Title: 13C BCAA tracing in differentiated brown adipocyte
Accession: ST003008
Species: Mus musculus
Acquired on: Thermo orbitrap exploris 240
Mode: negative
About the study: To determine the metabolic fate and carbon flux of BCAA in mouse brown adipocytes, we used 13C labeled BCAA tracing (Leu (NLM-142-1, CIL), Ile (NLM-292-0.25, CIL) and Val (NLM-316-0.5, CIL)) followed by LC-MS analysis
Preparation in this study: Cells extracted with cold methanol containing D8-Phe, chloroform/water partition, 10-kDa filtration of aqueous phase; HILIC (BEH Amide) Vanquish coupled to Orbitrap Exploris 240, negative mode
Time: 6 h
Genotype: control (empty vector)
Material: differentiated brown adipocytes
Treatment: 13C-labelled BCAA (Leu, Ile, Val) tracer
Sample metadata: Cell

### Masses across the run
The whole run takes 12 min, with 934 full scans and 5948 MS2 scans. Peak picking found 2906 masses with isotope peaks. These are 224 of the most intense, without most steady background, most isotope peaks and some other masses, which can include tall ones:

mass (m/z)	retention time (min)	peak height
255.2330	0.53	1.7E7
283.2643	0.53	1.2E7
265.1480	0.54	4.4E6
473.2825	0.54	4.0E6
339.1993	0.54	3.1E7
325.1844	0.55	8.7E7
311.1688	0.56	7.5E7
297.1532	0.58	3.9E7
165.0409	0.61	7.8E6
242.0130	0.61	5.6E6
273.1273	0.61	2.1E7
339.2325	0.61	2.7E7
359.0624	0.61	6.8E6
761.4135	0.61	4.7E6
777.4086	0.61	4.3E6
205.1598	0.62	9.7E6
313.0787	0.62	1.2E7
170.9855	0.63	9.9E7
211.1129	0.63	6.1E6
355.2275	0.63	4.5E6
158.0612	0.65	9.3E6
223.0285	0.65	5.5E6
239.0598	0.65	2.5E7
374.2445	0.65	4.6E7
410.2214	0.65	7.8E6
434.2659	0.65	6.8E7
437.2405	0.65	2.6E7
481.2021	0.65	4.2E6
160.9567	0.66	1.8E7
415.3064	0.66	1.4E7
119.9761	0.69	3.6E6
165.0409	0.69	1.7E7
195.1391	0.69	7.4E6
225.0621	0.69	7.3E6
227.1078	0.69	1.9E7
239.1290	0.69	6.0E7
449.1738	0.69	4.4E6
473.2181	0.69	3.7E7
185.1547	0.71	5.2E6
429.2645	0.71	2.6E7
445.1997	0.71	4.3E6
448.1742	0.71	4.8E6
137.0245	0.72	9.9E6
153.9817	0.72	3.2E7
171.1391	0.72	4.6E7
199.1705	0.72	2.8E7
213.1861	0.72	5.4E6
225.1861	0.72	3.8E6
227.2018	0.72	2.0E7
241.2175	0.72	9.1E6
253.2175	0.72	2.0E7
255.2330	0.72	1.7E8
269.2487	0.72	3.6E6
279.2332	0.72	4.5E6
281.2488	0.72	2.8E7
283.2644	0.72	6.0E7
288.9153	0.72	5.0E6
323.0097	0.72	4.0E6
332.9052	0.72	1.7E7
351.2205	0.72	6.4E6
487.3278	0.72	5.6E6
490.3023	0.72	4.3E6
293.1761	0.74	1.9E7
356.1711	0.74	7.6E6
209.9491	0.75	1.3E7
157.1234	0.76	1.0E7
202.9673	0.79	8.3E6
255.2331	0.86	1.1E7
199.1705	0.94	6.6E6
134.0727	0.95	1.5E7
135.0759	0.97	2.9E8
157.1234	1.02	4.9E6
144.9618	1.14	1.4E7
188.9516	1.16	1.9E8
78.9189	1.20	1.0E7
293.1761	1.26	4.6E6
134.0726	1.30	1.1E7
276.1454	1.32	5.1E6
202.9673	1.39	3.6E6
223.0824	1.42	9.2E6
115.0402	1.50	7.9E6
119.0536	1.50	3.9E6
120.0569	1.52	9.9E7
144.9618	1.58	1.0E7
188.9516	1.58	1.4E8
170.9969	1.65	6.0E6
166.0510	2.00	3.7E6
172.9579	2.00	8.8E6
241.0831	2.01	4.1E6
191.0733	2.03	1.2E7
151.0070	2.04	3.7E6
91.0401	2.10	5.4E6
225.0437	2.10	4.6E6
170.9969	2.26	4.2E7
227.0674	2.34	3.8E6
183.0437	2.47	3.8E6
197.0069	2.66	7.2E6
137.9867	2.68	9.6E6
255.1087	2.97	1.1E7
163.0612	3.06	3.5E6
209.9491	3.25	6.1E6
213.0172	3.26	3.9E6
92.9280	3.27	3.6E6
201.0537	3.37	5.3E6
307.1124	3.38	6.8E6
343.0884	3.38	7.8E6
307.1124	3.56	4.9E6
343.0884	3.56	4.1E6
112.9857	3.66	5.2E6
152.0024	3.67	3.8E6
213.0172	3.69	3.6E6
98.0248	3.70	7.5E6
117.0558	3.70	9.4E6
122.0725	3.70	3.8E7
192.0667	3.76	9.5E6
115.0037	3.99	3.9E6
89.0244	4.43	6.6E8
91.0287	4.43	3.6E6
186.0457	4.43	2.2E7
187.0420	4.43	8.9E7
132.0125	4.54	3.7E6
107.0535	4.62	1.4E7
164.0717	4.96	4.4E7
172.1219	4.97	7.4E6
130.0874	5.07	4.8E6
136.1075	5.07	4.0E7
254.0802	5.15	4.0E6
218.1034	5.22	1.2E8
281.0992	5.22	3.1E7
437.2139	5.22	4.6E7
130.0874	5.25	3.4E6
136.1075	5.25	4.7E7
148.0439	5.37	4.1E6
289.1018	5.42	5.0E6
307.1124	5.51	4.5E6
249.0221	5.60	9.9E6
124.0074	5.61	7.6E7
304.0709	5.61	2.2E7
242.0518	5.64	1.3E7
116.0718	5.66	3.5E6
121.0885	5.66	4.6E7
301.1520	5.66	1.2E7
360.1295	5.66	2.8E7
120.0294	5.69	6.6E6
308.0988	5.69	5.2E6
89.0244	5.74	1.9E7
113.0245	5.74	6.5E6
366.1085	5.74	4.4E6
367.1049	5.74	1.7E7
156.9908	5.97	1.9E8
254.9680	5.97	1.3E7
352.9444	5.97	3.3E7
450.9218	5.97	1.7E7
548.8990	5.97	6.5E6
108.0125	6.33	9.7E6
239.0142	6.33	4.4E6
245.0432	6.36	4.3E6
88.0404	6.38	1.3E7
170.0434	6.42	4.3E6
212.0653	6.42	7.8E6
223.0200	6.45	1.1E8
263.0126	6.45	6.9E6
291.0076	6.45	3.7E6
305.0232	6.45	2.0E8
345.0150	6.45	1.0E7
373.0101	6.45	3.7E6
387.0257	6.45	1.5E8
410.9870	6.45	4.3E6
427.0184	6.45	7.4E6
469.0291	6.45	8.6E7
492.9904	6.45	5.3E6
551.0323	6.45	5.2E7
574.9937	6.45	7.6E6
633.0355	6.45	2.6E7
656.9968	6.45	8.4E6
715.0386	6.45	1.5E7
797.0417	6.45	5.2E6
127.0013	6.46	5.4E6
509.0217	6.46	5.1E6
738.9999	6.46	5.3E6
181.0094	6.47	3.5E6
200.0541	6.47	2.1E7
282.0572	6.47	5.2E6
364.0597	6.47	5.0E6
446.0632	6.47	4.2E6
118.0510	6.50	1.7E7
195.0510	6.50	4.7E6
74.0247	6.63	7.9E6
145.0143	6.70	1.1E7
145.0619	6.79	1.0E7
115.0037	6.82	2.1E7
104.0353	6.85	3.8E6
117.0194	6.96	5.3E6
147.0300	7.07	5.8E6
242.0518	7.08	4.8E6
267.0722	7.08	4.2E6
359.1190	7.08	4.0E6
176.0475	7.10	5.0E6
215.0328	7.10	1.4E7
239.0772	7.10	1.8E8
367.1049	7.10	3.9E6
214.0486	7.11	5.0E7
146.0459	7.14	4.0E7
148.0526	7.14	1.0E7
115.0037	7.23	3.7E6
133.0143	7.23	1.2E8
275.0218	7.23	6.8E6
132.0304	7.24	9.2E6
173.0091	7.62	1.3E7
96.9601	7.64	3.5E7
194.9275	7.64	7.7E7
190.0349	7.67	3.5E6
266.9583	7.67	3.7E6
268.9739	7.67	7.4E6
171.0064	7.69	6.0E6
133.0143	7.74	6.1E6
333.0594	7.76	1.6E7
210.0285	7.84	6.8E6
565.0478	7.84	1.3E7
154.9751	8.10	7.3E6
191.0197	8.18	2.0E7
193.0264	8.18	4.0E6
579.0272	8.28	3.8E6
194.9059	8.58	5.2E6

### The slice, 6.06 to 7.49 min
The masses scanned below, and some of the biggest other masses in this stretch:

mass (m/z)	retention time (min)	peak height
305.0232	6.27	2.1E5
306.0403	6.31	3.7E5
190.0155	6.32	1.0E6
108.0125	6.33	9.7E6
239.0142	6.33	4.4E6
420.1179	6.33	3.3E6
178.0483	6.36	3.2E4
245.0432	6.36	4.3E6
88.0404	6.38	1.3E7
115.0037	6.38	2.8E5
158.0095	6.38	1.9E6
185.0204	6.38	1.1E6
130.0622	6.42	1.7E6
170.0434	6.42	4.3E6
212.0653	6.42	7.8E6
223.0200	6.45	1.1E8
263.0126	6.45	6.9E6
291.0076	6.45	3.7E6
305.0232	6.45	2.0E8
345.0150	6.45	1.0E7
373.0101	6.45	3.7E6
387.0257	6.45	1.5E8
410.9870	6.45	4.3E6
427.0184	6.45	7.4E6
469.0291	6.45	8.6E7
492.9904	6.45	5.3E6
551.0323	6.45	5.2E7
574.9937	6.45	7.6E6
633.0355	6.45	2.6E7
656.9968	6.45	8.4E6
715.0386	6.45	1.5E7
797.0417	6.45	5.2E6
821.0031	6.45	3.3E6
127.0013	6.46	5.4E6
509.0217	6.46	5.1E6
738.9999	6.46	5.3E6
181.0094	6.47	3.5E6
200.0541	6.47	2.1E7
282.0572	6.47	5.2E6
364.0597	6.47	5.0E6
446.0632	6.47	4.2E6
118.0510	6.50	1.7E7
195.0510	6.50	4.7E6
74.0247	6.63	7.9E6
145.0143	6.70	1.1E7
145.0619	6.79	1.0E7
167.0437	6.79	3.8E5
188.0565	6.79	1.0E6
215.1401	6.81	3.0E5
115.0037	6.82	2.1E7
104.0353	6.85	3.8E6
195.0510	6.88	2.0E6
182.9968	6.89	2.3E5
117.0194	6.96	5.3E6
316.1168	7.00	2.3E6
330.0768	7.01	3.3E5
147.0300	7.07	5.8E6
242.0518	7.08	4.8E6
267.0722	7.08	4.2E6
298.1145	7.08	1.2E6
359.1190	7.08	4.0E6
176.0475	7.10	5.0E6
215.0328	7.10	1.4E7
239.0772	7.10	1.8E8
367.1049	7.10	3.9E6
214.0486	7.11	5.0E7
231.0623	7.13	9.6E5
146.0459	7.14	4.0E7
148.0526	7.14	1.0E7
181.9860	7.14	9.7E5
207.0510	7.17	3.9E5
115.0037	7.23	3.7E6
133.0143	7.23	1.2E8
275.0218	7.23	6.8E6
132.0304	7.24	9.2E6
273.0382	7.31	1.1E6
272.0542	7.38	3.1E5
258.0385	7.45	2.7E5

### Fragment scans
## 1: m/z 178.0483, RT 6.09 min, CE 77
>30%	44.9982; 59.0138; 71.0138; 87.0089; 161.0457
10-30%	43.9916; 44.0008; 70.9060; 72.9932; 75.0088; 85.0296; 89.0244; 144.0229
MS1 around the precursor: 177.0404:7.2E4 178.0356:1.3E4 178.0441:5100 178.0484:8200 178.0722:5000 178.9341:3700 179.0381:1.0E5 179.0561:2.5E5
Low-mass fragments fit 161.0457 C6H9O5-, 89.0244 C3H5O3-, 87.0089 C3H3O3-, 85.0296 C4H5O2-, 75.0088 C2H3O3-, 72.9932 C2HO3-, 71.0138 C3H3O2-, 59.0138 C2H3O2-. Possible markers: 161.0457 (hexose fragment), 89.0244 (lactate). The spectrum may be mixed.

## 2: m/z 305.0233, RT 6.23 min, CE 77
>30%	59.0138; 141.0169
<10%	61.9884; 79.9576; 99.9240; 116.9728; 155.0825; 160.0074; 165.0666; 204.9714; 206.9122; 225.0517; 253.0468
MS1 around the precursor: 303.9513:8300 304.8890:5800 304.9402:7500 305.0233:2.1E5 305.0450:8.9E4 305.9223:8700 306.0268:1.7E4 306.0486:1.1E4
Reads as salt cluster ion (C8H12O8Na3-). This scan alone may not settle the call. Confidence 0.95.

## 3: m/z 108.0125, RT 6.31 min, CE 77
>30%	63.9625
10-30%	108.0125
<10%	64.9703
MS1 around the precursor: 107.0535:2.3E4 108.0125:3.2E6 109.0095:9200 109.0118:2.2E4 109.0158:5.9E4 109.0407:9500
[M-H]- of C2H7NO2S, probably Hypotaurine, NCCS(=O)O. Confidence 0.72.
Peak assignments: m/z 64.9703 HO2S-; m/z 108.0125 precursor
Possible structures for C2H7NO2S [M-H]- (probability): Hypotaurine, NCCS(=O)O, p=0.72; [methyl(sulfino)amino]methane, CN(C)S(=O)O, p=0.13; CCN[SH](=O)=O, p=0.03; not listed, p=0.12

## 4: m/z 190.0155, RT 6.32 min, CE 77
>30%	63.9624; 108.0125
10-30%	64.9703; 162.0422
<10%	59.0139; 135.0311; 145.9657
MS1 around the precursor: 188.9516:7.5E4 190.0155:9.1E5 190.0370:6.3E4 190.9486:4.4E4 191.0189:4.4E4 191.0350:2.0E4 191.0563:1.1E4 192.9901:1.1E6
Comes out with scan 3, and the two masses fit one molecule, C2H7NO2S, as [M-H]- there and [M-H+CH3COONa]- here. Without that clue: Ion formula probably C4H7F3NO2S-. Confidence 0.57.
Peak assignments: m/z 64.9703 HO2S-; m/z 108.0125 C2H6NO2S-
Possible structures for C4H8F3NO2S [M-H]- (probability): 2,2,2-trifluoro-N,N-dimethylethanesulfonamide, CN(C)S(=O)(=O)CC(F)(F)F, p=0.11; CN(C)S(=O)(=O)C(F)C(F)F (in silico), p=0.07; not listed, p=0.82

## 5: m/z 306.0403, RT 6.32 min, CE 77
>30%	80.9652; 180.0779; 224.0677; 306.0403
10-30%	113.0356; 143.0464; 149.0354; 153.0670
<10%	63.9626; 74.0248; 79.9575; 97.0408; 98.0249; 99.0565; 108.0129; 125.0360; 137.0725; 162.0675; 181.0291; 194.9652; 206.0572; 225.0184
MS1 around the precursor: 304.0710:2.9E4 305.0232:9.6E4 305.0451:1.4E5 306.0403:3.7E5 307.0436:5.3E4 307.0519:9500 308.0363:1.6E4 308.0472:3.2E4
Ion formula C9H12N3O7S-; adduct and structure open. Confidence 0.97. Likely class: Carboxylic acids and derivatives.
Peak assignments: m/z 74.0248 C2H4NO2-; m/z 80.9652 HO3S-; m/z 97.0408 C4H5N2O-; m/z 98.0249 C4H4NO2-; m/z 99.0565 C4H7N2O-; m/z 108.0129 C2H6NO2S-; m/z 113.0356 C4H5N2O2-; m/z 143.0464 C5H7N2O3-; m/z 149.0354 C7H5N2O2-; m/z 153.0670 C7H9N2O2-; m/z 162.0675 C8H8N3O-; m/z 180.0779 C8H10N3O2-; m/z 181.0291 C4H9N2O4S-; m/z 206.0572 C9H8N3O3-; m/z 224.0677 C9H10N3O4-; m/z 306.0403 precursor

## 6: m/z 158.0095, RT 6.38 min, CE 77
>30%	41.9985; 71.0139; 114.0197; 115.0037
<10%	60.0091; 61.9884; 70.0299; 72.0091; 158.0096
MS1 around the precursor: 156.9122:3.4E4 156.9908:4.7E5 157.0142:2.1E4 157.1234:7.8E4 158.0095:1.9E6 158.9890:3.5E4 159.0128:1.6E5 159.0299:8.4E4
Ion formula C5H4NO5-; adduct and structure open. Confidence 1.00. Likely class: Carboxylic acids and derivatives.
Peak assignments: m/z 41.9985 CNO-; m/z 60.0091 CH2NO2-; m/z 70.0299 C3H4NO-; m/z 71.0139 C3H3O2-; m/z 72.0091 C2H2NO2-; m/z 114.0197 C4H4NO3-; m/z 115.0037 C4H3O4-; m/z 158.0096 precursor

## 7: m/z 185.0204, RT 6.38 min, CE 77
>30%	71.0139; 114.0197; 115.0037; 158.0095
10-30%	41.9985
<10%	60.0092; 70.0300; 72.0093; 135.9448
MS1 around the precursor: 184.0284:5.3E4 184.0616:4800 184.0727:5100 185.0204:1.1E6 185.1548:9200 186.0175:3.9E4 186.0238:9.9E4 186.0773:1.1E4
Likely formula C6H6N2O5 ([M-H]-, ion C6H5N2O5-). Confidence 0.99.
Peak assignments: m/z 41.9985 CNO-; m/z 60.0092 CH2NO2-; m/z 70.0300 C3H4NO-; m/z 71.0139 C3H3O2-; m/z 72.0093 C2H2NO2-; m/z 114.0197 C4H4NO3-; m/z 115.0037 C4H3O4-; m/z 158.0095 C5H4NO5-
Possible structures for C6H6N2O5 [M-H]- (probability): N#CC(=O)NC(CC(=O)O)C(=O)O (in silico), p=0.20; [C-]#[N+]C(=O)NC(CC(=O)O)C(=O)O (in silico), p=0.03; not listed, p=0.77

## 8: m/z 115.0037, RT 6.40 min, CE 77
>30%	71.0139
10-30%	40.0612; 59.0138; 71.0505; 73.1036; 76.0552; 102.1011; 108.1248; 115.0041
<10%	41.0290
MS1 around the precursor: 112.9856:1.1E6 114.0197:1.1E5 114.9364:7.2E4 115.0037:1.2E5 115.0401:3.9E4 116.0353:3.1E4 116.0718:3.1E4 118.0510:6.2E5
Ion formula C4H3O4-; adduct and structure open. This scan alone may not settle the call. Confidence 0.98. The spectrum may be mixed.
Peak assignments: m/z 59.0138 C2H3O2-; m/z 71.0139 C3H3O2-; m/z 115.0041 precursor

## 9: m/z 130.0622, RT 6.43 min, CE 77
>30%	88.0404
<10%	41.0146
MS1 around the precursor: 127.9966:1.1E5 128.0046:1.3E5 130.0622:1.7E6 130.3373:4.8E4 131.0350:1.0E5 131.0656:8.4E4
Likely formula C4H9N3O2 ([M-H]-, ion C4H8N3O2-). Confidence 0.99. Likely class: Carboxylic acids and derivatives.
Peak assignments: m/z 88.0404 C3H6NO2-
Possible structures for C4H9N3O2 [M-H]- (probability): Creatine, CN(CC(=O)O)C(=N)N, p=0.42; 2-carbamimidamidopropanoic acid, CC(NC(=N)N)C(=O)O, p=0.08; not listed, p=0.50

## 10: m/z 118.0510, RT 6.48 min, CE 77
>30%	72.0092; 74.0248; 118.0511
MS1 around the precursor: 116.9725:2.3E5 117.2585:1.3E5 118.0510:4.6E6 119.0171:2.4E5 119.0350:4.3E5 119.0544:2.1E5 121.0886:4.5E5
Ion formula C4H8NO3-; adduct and structure open. Confidence 1.00.
Peak assignments: m/z 72.0092 C2H2NO2-; m/z 74.0248 C2H4NO2-; m/z 118.0511 precursor

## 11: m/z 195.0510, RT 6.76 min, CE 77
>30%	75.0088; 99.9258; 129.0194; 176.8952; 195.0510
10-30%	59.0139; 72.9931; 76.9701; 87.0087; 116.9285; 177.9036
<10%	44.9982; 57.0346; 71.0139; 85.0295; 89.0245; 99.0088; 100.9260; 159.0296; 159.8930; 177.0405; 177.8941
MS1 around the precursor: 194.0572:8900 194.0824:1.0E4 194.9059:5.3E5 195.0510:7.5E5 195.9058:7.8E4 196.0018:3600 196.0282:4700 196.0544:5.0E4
Likely Gluconic acid, O=C(O)C(O)C(O)C(O)C(O)CO or a close isomer (C6H12O7, [M-H]-).

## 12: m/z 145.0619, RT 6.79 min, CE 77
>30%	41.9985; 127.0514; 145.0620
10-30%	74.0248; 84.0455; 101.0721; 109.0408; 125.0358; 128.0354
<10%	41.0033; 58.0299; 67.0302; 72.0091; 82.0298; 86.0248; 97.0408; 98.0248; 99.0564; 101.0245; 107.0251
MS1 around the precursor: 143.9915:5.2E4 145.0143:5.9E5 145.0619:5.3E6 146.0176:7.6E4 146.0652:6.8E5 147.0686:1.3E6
Glutamine, C5H10N2O3, [M-H]-, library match (level 2). SMILES N=C(O)CCC(N)C(=O)O Could also be Ala-gly (CC(N)C(=O)NCC(=O)O).
Peak assignments: m/z 58.0299 C2H4NO-; m/z 72.0091 C2H2NO2-; m/z 74.0248 C2H4NO2-; m/z 84.0455 C4H6NO-; m/z 98.0248 C4H4NO2-; m/z 101.0721 C4H9N2O-; m/z 109.0408 C5H5N2O-; m/z 127.0514 C5H7N2O2-; m/z 128.0354 C5H6NO3-; m/z 145.0620 precursor

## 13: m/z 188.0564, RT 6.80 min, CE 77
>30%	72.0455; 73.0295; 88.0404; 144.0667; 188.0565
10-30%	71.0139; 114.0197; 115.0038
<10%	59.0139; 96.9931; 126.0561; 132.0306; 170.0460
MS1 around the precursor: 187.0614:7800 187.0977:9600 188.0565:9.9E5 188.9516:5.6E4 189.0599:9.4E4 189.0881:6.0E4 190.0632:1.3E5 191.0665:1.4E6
Ion formula C7H10NO5-; adduct and structure open. Confidence 1.00.
Peak assignments: m/z 71.0139 C3H3O2-; m/z 72.0455 C3H6NO-; m/z 73.0295 C3H5O2-; m/z 88.0404 C3H6NO2-; m/z 96.9931 C4HO3-; m/z 114.0197 C4H4NO3-; m/z 115.0038 C4H3O4-; m/z 126.0561 C6H8NO2-; m/z 144.0667 C6H10NO3-; m/z 170.0460 C7H8NO4-; m/z 188.0565 precursor

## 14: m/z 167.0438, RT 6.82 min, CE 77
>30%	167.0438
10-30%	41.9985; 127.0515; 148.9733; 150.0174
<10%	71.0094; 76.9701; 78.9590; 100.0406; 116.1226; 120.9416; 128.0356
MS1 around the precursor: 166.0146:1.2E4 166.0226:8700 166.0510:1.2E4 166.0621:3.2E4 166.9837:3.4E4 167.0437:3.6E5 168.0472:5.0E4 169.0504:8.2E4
Appears at about the same time as scan 12, and together they fit one molecule, C5H10N2O3, as [M-H]- there and [M+Na-2H]- here. The ion is then C5H8N2NaO3-.
Peak assignments: m/z 41.9985 CNO-; m/z 100.0406 C4H6NO2-; m/z 127.0515 C5H7N2O2-; m/z 128.0356 C5H6NO3-; m/z 150.0174 C5H5NNaO3-; m/z 167.0438 precursor

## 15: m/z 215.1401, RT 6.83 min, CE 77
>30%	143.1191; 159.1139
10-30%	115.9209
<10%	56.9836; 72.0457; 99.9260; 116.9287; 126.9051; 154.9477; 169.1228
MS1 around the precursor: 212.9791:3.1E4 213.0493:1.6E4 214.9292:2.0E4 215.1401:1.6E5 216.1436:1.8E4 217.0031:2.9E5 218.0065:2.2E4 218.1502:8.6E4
Likely formula C10H20N2O3 ([M-H]-, ion C10H19N2O3-). Confidence 0.97. Likely class: Carboxylic acids and derivatives.
Peak assignments: m/z 72.0457 C3H6NO-; m/z 143.1191 C7H15N2O-; m/z 159.1139 C7H15N2O2-

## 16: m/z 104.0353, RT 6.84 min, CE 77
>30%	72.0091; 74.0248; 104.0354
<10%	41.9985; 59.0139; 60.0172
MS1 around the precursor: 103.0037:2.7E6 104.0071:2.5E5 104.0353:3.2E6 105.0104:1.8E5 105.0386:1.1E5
Ion formula C3H6NO3-; adduct and structure open. Confidence 1.00.
Peak assignments: m/z 72.0091 C2H2NO2-; m/z 74.0248 C2H4NO2-; m/z 104.0354 precursor

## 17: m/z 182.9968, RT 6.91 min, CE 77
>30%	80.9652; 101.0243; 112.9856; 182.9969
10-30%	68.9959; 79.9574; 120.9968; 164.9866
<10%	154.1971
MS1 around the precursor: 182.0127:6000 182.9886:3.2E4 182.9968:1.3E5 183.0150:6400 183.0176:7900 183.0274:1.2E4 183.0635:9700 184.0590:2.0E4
Ion formula C4H7O6S-; adduct and structure open. Confidence 1.00.
Peak assignments: m/z 80.9652 HO3S-; m/z 101.0243 C4H5O3-; m/z 120.9968 C3H5O3S-; m/z 164.9866 C4H5O5S-; m/z 182.9969 precursor

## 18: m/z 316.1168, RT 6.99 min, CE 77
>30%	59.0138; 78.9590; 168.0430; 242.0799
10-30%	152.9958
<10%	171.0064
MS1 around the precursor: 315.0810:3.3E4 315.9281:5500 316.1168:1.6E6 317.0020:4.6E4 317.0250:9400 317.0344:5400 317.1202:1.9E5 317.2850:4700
Ion formula C10H23NO8P-; adduct and structure open. Confidence 1.00.
Peak assignments: m/z 59.0138 C2H3O2-; m/z 78.9590 O3P-; m/z 152.9958 C3H6O5P-; m/z 168.0430 C4H11NO4P-; m/z 242.0799 C7H17NO6P-

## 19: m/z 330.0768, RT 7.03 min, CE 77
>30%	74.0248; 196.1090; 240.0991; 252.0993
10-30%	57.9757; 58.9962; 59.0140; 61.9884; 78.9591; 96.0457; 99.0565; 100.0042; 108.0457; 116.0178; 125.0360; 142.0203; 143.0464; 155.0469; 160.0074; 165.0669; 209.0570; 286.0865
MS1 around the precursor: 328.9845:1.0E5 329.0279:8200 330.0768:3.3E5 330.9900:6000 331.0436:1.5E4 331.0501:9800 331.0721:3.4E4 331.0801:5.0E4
Ion formula C12H16N3O6S-; adduct and structure open. Confidence 0.99.
Peak assignments: m/z 57.9757 CNS-; m/z 58.9962 C2H3S-; m/z 59.0140 C2H3O2-; m/z 74.0248 C2H4NO2-; m/z 96.0457 C5H6NO-; m/z 99.0565 C4H7N2O-; m/z 100.0042 C3H2NO3-; m/z 108.0457 C6H6NO-; m/z 116.0178 C4H6NOS-; m/z 125.0360 C5H5N2O2-; m/z 142.0203 C5H6N2OS-•; m/z 143.0464 C5H7N2O3-; m/z 155.0469 C6H7N2O3-; m/z 160.0074 C5H6NO3S-; m/z 165.0669 C8H9N2O2-; m/z 196.1090 C9H14N3O2-; m/z 209.0570 C9H9N2O4-; m/z 240.0991 C10H14N3O4-; m/z 252.0993 C11H14N3O4-; m/z 286.0865 C11H16N3O4S-

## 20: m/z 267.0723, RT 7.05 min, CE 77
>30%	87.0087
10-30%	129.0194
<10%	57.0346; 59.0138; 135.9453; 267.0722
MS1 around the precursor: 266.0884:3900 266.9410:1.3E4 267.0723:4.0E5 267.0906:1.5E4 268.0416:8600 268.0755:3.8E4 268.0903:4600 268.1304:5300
Ion formula C9H15O9-; adduct and structure open. Confidence 1.00.
Peak assignments: m/z 87.0087 C3H3O3-; m/z 129.0194 C5H5O4-; m/z 267.0722 precursor

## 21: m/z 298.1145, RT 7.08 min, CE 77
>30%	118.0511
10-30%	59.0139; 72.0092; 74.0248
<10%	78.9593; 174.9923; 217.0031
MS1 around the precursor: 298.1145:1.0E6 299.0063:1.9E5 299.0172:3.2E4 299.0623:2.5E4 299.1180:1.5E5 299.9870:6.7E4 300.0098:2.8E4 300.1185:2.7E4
Ion formula C10H20NO9-; adduct and structure open. Confidence 0.99.
Peak assignments: m/z 59.0139 C2H3O2-; m/z 72.0092 C2H2NO2-; m/z 74.0248 C2H4NO2-; m/z 118.0511 C4H8NO3-

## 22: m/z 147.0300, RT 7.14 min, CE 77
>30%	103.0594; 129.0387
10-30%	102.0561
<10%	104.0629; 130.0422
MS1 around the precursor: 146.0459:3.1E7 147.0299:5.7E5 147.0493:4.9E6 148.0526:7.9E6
Ion formula C5H7O5-; adduct and structure open. Much of the strong signal is not assigned to this ion. The spectrum may be mixed.

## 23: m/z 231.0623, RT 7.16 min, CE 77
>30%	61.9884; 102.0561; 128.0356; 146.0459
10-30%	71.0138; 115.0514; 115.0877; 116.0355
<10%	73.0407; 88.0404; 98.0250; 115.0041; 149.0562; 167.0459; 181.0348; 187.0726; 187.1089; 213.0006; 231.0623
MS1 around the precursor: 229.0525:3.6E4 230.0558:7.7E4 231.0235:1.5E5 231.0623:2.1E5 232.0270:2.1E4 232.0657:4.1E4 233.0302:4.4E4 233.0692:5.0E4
Ion formula C8H11N2O6-; adduct and structure open. Confidence 1.00. Likely class: Carboxylic acids and derivatives.
Peak assignments: m/z 71.0138 C3H3O2-; m/z 73.0407 C2H5N2O-; m/z 88.0404 C3H6NO2-; m/z 98.0250 C4H4NO2-; m/z 102.0561 C4H8NO2-; m/z 115.0041 C4H3O4-; m/z 115.0514 C4H7N2O2-; m/z 115.0877 C5H11N2O-; m/z 116.0355 C4H6NO3-; m/z 128.0356 C5H6NO3-; m/z 146.0459 C5H8NO4-; m/z 149.0562 C4H9N2O4-; m/z 167.0459 C7H7N2O3-; m/z 187.0726 C7H11N2O4-; m/z 231.0623 precursor

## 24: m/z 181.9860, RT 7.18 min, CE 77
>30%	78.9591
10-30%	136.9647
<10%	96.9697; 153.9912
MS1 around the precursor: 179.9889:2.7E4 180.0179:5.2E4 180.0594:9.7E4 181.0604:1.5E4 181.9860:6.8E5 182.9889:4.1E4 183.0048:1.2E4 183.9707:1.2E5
Likely formula C3H6NO6P ([M-H]-, ion C3H5NO6P-). Confidence 0.99. Likely class: Organic phosphoric acids and derivatives.
Peak assignments: m/z 78.9591 O3P-; m/z 136.9647 C2H2O5P-
Possible structures for C3H6NO6P [M-H]- (probability): O=CNC(=O)COP(=O)(O)O (in silico), p=0.16; not listed, p=0.84

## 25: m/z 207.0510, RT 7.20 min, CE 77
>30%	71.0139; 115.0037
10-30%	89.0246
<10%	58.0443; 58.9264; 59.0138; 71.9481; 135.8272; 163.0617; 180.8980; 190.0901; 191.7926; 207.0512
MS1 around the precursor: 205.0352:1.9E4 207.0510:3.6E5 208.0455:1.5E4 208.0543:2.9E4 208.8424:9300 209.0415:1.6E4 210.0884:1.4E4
Ion formula C7H11O7-; adduct and structure open. Confidence 1.00. Likely class: Hydroxy acids and derivatives.
Peak assignments: m/z 59.0138 C2H3O2-; m/z 71.0139 C3H3O2-; m/z 89.0246 C3H5O3-; m/z 115.0037 C4H3O4-; m/z 163.0617 C6H11O5-; m/z 207.0512 precursor

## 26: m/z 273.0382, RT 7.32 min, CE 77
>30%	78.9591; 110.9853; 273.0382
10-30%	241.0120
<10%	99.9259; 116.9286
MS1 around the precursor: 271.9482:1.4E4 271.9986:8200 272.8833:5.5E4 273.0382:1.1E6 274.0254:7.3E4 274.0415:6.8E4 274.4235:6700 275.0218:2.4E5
Likely formula C7H15O9P ([M-H]-, ion C7H14O9P-). Confidence 0.99.
Peak assignments: m/z 78.9591 O3P-; m/z 110.9853 CH4O4P-; m/z 241.0120 C6H10O8P-; m/z 273.0382 precursor
Possible structures for C7H15O9P [M-H]- (probability): COP(=O)(O)OC1C(O)C(O)C(O)C(O)C1O, p=0.48; COP(=O)(O)OC1OC(CO)C(O)C(O)C1O, p=0.09; COC1C(O)C(O)C(O)C(O)C1OP(=O)(O)O, p=0.04; not listed, p=0.39

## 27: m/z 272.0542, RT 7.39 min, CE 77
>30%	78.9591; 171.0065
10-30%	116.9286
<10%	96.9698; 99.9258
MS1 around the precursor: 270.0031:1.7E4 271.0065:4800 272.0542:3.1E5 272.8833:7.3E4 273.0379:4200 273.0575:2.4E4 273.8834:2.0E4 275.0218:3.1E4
Likely formula C7H16NO8P ([M-H]-, ion C7H15NO8P-). Confidence 0.99.
Peak assignments: m/z 78.9591 O3P-; m/z 171.0065 C3H8O6P-

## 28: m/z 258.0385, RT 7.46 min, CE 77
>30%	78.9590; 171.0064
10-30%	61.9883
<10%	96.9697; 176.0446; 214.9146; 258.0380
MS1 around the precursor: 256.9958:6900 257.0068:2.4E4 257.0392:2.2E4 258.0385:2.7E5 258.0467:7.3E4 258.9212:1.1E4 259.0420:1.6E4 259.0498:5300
Ion formula C6H13NO8P-; adduct and structure open. Confidence 1.00.
Peak assignments: m/z 78.9590 O3P-; m/z 171.0064 C3H8O6P-; m/z 258.0380 precursor

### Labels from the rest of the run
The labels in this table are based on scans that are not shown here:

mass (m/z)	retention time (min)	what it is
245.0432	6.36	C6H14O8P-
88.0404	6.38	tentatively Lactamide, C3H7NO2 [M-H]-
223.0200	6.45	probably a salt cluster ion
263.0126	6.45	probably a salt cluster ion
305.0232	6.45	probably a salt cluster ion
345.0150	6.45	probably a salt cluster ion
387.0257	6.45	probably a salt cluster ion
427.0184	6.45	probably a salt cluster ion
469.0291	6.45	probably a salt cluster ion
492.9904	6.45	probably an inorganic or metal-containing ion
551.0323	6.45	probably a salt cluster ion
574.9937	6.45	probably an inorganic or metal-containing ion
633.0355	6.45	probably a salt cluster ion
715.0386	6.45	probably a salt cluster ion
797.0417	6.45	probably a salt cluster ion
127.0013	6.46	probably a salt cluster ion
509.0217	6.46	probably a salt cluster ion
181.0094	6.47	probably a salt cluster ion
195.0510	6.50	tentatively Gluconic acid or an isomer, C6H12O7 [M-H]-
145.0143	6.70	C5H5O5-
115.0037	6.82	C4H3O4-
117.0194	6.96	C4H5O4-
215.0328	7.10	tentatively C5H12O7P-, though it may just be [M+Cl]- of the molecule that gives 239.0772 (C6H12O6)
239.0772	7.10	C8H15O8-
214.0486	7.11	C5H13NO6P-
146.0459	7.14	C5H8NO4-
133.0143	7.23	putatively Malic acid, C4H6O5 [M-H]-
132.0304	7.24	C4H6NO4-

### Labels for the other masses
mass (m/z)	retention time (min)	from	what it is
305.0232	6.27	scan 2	probably a salt cluster ion
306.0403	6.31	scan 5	C9H12N3O7S-
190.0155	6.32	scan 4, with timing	tentatively C4H7F3NO2S-, though it may just be [M-H+CH3COONa]- of the molecule that gives 108.0125 (likely Hypotaurine)
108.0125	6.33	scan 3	likely Hypotaurine, C2H7NO2S [M-H]-
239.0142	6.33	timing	probably [2M+Na-2H]- of the molecule that gives 108.0125 (likely Hypotaurine)
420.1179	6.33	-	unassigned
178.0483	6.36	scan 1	unassigned
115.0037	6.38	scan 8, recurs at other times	probably C4H3O4- (the spectrum may be mixed) (perhaps background, or a peak's tail)
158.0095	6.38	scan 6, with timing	C5H4NO5-, probably an in-source fragment of the molecule that gives 185.0204 (C6H6N2O5)
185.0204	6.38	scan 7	probably C6H6N2O5 [M-H]-
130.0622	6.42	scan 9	probably C4H9N3O2 [M-H]-
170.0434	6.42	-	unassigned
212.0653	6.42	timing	probably [M-H+CH3COONa]- of the molecule that gives 130.0622 (C4H9N3O2)
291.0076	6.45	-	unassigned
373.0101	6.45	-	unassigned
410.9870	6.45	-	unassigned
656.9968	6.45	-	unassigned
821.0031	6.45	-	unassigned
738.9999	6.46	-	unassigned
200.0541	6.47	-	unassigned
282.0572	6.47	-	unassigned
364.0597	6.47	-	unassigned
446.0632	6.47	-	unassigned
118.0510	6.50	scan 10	C4H8NO3-
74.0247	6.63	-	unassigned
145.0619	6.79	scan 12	putatively Glutamine or an isomer, C5H10N2O3 [M-H]-
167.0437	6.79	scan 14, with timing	probably [M+Na-2H]- of the molecule that gives 145.0619 (putatively Glutamine or an isomer)
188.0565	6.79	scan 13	C7H10NO5-
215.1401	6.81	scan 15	probably C10H20N2O3 [M-H]-
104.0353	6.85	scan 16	C3H6NO3-
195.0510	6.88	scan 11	likely Gluconic acid or an isomer, C6H12O7 [M-H]-
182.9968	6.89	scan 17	C4H7O6S-
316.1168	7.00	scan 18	C10H23NO8P-
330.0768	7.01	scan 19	C12H16N3O6S-
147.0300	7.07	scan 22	probably C5H7O5- (the spectrum may be mixed)
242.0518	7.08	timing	probably [M+NO3]- of the molecule that gives 239.0772 (C6H12O6)
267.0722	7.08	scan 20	C9H15O9-
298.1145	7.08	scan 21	C10H20NO9-
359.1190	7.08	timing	probably [2M-H]- of the molecule that gives 239.0772 (C6H12O6)
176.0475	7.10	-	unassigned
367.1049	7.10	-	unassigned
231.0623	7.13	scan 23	C8H11N2O6-
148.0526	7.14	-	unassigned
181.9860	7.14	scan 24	probably C3H6NO6P [M-H]-
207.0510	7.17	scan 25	C7H11O7-
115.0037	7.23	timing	probably [M-H-H2O]- of the molecule that gives 133.0143 (putatively Malic acid)
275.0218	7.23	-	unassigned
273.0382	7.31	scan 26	probably C7H15O9P [M-H]-
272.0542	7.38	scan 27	probably C7H16NO8P [M-H]-
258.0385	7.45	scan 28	C6H13NO8P-

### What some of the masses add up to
- At 6.33 min, 2 masses probably come from one molecule, likely Hypotaurine (C2H7NO2S): 108.0125 [M-H]- and 239.0142 [2M+Na-2H]-.
- At 6.38 min, 2 masses probably come from one molecule, C6H6N2O5: 185.0204 [M-H]- and 158.0095 fragment.
- At 6.42 min, 2 masses probably come from one molecule, C4H9N3O2: 130.0622 [M-H]- and 212.0653 [M-H+CH3COONa]-.
- At 6.79 min, 2 masses probably come from one molecule, putatively Glutamine or an isomer (C5H10N2O3): 145.0619 [M-H]- and 167.0437 [M+Na-2H]-.
- At 7.10 min, 3 masses probably come from one molecule, C6H12O6: 239.0772 [M+CH3COO]-, 242.0518 [M+NO3]- and 359.1190 [2M-H]-.
- At 7.23 min, 2 masses probably come from one molecule, putatively Malic acid (C4H6O5): 133.0143 [M-H]- and 115.0037 [M-H-H2O]-.